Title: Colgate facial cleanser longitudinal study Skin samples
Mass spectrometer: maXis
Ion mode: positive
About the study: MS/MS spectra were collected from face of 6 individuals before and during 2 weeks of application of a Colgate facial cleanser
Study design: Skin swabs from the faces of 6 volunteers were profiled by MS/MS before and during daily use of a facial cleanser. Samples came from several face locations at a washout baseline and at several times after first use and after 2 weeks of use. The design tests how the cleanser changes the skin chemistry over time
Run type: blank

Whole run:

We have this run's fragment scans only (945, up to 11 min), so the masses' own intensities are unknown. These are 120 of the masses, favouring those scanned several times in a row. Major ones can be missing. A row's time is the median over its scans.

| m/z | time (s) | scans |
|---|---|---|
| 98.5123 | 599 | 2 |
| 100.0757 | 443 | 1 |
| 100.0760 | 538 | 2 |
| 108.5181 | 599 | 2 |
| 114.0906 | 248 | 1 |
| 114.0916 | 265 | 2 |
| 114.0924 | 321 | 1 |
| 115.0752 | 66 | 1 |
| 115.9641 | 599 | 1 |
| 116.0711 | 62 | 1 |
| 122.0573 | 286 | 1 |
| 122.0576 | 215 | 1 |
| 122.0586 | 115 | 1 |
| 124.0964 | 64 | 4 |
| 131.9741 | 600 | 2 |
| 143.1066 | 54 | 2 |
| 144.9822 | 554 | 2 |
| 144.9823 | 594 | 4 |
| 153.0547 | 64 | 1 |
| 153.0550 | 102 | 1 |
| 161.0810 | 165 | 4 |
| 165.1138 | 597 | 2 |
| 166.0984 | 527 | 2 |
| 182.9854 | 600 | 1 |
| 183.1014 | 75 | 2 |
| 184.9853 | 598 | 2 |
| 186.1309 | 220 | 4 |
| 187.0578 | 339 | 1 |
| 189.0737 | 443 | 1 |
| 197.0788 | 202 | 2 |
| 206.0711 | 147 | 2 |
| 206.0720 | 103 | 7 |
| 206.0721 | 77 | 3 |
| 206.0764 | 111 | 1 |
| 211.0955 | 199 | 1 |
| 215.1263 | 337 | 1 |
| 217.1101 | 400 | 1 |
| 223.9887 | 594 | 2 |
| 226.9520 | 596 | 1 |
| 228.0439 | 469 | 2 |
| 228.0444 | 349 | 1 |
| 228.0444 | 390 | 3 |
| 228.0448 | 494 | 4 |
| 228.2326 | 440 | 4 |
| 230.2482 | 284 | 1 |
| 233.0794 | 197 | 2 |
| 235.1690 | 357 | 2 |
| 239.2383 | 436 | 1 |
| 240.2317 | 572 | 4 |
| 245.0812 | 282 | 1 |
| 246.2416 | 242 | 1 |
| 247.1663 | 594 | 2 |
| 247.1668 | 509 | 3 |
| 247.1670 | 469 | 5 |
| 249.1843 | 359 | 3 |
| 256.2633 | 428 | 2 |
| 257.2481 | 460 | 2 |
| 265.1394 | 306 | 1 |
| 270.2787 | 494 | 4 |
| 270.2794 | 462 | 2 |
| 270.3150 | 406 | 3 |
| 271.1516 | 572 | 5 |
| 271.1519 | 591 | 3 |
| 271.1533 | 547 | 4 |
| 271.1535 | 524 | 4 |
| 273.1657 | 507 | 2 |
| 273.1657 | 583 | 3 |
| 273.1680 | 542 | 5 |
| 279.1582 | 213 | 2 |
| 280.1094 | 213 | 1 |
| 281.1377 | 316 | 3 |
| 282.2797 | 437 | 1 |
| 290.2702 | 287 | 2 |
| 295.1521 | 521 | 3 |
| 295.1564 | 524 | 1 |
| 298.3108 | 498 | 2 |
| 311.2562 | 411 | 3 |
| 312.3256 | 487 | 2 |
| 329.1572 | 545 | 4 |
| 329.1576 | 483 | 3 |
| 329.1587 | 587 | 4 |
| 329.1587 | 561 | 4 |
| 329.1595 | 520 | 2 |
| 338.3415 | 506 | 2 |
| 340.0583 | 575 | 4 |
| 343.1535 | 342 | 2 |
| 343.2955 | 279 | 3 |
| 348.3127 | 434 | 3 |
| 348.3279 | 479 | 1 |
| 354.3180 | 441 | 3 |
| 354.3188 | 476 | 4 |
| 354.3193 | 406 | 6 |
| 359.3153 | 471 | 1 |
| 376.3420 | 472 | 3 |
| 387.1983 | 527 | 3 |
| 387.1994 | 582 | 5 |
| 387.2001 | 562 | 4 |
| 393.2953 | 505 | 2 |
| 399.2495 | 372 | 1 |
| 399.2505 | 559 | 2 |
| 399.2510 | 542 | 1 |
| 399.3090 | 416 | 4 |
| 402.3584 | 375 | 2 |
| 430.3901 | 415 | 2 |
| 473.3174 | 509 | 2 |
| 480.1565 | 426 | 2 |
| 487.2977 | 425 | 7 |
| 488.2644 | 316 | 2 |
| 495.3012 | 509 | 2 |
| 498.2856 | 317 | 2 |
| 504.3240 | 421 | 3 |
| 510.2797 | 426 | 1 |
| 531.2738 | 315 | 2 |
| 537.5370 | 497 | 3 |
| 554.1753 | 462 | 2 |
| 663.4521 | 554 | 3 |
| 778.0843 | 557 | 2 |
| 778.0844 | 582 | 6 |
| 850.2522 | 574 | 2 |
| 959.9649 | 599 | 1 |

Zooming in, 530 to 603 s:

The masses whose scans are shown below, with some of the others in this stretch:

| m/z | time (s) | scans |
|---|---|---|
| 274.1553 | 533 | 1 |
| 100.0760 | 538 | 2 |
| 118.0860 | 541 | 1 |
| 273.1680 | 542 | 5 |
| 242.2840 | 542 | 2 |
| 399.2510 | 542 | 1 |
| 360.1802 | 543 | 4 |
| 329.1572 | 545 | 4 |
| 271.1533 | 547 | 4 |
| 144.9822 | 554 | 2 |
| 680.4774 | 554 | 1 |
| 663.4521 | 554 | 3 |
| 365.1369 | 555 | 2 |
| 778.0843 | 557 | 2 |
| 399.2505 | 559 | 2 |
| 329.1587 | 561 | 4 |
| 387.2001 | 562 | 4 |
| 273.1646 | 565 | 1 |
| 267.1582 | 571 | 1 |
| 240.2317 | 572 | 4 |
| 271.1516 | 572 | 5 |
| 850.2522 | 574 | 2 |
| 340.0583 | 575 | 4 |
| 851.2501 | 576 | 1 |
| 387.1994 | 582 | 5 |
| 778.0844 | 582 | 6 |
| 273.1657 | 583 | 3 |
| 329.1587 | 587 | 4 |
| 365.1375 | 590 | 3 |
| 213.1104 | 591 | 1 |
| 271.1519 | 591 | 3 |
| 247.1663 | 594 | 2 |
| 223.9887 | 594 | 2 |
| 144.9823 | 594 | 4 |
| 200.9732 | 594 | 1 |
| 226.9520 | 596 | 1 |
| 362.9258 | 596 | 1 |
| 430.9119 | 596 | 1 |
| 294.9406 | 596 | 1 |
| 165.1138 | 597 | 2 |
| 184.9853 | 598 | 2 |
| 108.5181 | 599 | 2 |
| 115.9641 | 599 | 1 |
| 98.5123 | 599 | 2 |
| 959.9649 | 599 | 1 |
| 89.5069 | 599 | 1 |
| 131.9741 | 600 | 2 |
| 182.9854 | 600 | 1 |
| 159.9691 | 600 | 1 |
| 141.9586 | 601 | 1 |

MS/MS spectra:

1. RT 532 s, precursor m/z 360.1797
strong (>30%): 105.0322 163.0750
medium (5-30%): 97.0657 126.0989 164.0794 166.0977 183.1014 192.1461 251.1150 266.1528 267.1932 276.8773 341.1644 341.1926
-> Best ion formula, uncertain: C20H26NO5+. This ion alone may not settle the call.

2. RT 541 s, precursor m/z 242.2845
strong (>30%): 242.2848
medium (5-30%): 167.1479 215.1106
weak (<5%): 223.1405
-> Best ion formula, uncertain: C16H36N+. A better scan would help confirm this.

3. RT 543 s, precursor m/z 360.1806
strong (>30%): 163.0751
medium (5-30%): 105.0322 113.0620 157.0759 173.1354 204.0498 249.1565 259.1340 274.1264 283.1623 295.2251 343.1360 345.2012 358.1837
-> Fragment formulas: 259.1340 C16H19O3+, 163.0751 C10H11O2+, 105.0322 C7H5O+. Best ion formula, uncertain: C20H26NO5+.

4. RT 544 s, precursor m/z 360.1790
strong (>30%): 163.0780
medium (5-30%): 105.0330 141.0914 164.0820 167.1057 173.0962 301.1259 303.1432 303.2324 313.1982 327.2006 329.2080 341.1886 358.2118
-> Best ion formula, uncertain: C20H26NO5+. This ion alone may not settle the call. Much of the strong signal is not assigned to this ion.

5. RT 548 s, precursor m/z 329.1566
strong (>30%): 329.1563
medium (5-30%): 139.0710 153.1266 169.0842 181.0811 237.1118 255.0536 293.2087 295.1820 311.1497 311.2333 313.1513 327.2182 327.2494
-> Neutral losses: C6H8O6 to 153.1266.

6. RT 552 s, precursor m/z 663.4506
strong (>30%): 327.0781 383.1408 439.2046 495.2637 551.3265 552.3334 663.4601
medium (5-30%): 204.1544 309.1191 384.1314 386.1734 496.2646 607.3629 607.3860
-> Formula C42H63O4P, ion [M+H]+. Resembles Tris(2,4-di-tert-butylphenyl)phosphate (CC(C)(C)c1ccc(OP(=O)(Oc2ccc(C(C)(C)C)cc2C(C)(C)C)Oc2ccc(C(C)(C)C)cc2C(C)(C)C)c(C(C)(C)C)c1) but not peak for peak; possibly an isomer. (Organic acids and derivatives / Organic phosphoric acids and derivatives)

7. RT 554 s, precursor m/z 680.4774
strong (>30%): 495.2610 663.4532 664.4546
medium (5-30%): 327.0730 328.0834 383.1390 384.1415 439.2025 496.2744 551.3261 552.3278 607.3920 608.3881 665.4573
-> Elutes with scan 6, and the two masses fit one molecule, C42H63O4P, as [M+H]+ there and [M+NH4]+ here. Neutral losses: NH3 to 663.4532. Likely Tris(2,4-di-tert-butylphenyl)phosphate, CC(C)(C)c1ccc(OP(=O)(Oc2ccc(C(C)(C)C)cc2C(C)(C)C)Oc2ccc(C(C)(C)C)cc2C(C)(C)C)c(C(C)(C)C)c1 (C42H63O4P, [M+NH4]+). Likely class: Organic phosphoric acids and derivatives.
Chance of each structure for C42H63O4P [M+NH4]+:
Tris(2,4-di-tert-butylphenyl)phosphate, CC(C)(C)c1ccc(OP(=O)(Oc2ccc(C(C)(C)C)cc2C(C)(C)C)Oc2ccc(C(C)(C)C)cc2C(C)(C)C)c(C(C)(C)C)c1 (76%)
something else (24%)

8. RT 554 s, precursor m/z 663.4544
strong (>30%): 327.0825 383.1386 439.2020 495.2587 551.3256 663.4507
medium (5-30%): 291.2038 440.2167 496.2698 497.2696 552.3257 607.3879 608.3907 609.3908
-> Appears at about the same time as scan 7, and the two masses fit one molecule, C42H63O4P, as [M+NH4]+ there and [M+H]+ here. Assigned product ions: 607.3879 C38H56O4P+, 551.3256 C34H48O4P+, 439.2020 C26H32O4P+, 383.1386 C22H24O4P+. Likely Tris(2,4-di-tert-butylphenyl)phosphate, CC(C)(C)c1ccc(OP(=O)(Oc2ccc(C(C)(C)C)cc2C(C)(C)C)Oc2ccc(C(C)(C)C)cc2C(C)(C)C)c(C(C)(C)C)c1 (C42H63O4P, [M+H]+).

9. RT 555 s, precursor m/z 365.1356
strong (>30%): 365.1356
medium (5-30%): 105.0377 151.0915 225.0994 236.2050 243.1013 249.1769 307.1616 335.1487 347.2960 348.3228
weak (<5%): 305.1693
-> Best ion formula, uncertain: C20H22NaO5+. This ion alone may not settle the call.

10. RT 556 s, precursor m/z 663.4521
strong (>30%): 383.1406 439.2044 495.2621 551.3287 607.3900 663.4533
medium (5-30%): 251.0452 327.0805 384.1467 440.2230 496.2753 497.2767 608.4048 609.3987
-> Appears at about the same time as scan 7, and the two masses fit one molecule, C42H63O4P, as [M+NH4]+ there and [M+H]+ here. Peaks explained: 551.3287 C34H48O4P+, 439.2044 C26H32O4P+, 383.1406 C22H24O4P+. C42H63O4P, [M+H]+: Tris(2,4-di-tert-butylphenyl)phosphate or an isomer (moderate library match). CC(C)(C)c1ccc(OP(=O)(Oc2ccc(C(C)(C)C)cc2C(C)(C)C)Oc2ccc(C(C)(C)C)cc2C(C)(C)C)c(C(C)(C)C)c1. (Organic acids and derivatives / Organic phosphoric acids and derivatives)

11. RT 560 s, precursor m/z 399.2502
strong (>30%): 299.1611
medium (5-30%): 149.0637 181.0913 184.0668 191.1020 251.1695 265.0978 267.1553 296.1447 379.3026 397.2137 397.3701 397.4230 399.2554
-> Ion formula C18H40O7P+; adduct and structure open. A better scan would help confirm this.

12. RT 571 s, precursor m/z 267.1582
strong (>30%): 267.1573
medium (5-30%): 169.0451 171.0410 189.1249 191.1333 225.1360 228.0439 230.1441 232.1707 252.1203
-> Ion formula C15H23O4+; adduct and structure open. A better scan would help confirm this.

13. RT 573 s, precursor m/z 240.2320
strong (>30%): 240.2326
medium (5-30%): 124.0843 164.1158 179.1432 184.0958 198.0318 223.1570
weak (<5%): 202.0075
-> Ion formula C15H30NO+; adduct and structure open. A better scan would help confirm this.

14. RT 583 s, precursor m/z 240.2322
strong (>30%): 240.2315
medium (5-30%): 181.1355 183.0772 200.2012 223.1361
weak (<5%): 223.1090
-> Best ion formula, uncertain: C15H30NO+.

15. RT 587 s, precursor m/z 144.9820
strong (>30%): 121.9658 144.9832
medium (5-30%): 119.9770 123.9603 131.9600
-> Best ion formula, uncertain: C5H2N2NaS+. A better scan would help confirm this.

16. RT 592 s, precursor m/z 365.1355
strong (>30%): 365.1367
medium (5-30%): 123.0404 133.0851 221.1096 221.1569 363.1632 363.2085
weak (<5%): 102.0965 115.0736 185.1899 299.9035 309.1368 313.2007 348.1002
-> Best ion formula, uncertain: C20H22NaO5+. This ion alone may not settle the call.

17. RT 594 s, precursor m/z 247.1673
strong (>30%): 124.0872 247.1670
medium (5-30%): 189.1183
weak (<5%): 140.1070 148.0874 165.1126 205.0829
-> Assigned product ions: 165.1126 C8H13N4+, 148.0874 C8H10N3+, 124.0872 C6H10N3+. Best ion formula, uncertain: C12H19N6+.

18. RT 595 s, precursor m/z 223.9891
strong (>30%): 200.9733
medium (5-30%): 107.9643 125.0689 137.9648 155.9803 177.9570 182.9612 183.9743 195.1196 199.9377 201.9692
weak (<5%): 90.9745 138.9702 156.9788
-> Likely inorganic or metal-containing ion.

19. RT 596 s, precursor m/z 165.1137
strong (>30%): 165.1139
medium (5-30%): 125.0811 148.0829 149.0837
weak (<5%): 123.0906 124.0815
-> Best ion formula, uncertain: C8H13N4+. A better scan would help confirm this.

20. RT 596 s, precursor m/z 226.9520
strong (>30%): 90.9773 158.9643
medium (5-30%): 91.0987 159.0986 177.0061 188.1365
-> Likely salt cluster ion. A better scan would help confirm this.

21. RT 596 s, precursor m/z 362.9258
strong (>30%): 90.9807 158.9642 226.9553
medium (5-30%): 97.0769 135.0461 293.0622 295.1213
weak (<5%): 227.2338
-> Likely salt cluster ion.

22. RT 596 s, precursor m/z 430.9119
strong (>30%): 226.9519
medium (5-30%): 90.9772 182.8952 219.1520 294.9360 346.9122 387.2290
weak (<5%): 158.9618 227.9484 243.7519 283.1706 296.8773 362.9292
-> Likely salt cluster ion.

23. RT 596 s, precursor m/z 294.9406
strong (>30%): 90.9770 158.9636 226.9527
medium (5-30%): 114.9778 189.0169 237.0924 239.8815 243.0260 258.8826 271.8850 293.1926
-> Likely salt cluster ion.

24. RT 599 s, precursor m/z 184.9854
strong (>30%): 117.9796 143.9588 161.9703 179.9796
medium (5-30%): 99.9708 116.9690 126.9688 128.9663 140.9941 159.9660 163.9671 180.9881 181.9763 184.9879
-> Likely inorganic or metal-containing ion.

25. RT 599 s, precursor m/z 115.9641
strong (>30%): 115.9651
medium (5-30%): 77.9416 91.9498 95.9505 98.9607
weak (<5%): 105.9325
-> Likely inorganic or metal-containing ion. A better scan would help confirm this.

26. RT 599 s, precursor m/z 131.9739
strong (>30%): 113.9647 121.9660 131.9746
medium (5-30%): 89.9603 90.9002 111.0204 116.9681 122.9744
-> Likely inorganic or metal-containing ion.

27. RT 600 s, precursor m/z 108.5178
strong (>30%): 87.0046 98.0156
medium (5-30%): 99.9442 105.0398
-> Likely inorganic or metal-containing ion. A better scan would help confirm this.

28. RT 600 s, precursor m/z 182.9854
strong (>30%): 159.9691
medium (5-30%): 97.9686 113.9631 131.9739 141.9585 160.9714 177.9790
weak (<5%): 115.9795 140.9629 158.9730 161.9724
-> Likely inorganic or metal-containing ion.

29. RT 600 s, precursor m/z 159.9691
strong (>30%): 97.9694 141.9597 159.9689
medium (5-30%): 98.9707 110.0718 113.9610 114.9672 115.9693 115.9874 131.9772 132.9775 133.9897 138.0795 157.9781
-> Likely inorganic or metal-containing ion.

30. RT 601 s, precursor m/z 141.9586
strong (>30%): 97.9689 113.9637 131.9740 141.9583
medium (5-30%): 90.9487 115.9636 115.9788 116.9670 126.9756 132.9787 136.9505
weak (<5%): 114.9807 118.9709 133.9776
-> Likely inorganic or metal-containing ion.

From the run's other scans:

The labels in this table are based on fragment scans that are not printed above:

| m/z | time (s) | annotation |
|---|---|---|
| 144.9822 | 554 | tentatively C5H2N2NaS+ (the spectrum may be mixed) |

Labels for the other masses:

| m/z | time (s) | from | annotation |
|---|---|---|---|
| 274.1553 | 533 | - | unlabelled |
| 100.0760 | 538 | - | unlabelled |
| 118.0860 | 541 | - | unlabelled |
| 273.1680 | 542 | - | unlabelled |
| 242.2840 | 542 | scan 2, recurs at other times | tentatively C16H36N+ (perhaps background, or a peak's tail) |
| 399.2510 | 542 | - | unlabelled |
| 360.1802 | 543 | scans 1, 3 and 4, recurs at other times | tentatively C20H26NO5+ (perhaps background, or a peak's tail) |
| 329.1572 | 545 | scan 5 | unlabelled |
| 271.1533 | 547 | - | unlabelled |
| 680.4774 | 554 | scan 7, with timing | probably [M+NH4]+ of the molecule that gives 663.4521 (likely Tris(2,4-di-tert-butylphenyl)phosphate), usually a lab contaminant |
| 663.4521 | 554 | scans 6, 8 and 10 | likely Tris(2,4-di-tert-butylphenyl)phosphate, C42H63O4P [M+H]+, usually a lab contaminant |
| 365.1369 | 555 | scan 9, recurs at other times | tentatively C20H22NaO5+ (perhaps background, or a peak's tail) |
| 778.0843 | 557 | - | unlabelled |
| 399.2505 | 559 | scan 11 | probably C18H40O7P+ |
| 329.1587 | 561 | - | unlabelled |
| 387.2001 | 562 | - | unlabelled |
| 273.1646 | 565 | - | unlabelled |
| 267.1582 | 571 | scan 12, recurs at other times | probably C15H23O4+ (perhaps background, or a peak's tail) |
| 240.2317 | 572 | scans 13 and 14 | probably C15H30NO+ |
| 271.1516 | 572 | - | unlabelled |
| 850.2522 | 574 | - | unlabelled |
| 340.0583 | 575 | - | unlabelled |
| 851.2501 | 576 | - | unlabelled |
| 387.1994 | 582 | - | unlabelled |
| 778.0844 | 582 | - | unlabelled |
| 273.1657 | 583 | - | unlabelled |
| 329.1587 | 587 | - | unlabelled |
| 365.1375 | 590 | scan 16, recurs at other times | tentatively C20H22NaO5+ (perhaps background, or a peak's tail) |
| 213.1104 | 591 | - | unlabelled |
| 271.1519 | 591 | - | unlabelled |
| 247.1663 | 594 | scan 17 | tentatively C12H19N6+ |
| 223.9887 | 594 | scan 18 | probably an inorganic or metal-containing ion |
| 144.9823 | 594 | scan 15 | tentatively C5H2N2NaS+ |
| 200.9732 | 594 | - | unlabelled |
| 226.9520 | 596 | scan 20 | probably a salt cluster ion |
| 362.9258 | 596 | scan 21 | probably a salt cluster ion |
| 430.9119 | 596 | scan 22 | probably a salt cluster ion |
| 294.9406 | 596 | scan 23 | probably a salt cluster ion |
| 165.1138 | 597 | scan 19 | tentatively C8H13N4+ |
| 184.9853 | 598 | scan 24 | probably an inorganic or metal-containing ion |
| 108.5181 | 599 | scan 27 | probably an inorganic or metal-containing ion |
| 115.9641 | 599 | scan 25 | probably an inorganic or metal-containing ion |
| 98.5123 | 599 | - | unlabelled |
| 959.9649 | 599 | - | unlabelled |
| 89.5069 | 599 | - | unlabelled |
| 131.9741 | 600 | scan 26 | probably an inorganic or metal-containing ion |
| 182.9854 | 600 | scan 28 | probably an inorganic or metal-containing ion |
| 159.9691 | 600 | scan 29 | probably an inorganic or metal-containing ion |
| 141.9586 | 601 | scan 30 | probably an inorganic or metal-containing ion |

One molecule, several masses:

- At 554 s, 2 masses probably come from one molecule, likely Tris(2,4-di-tert-butylphenyl)phosphate (C42H63O4P), usually a lab contaminant: 663.4521 [M+H]+ and 680.4774 [M+NH4]+.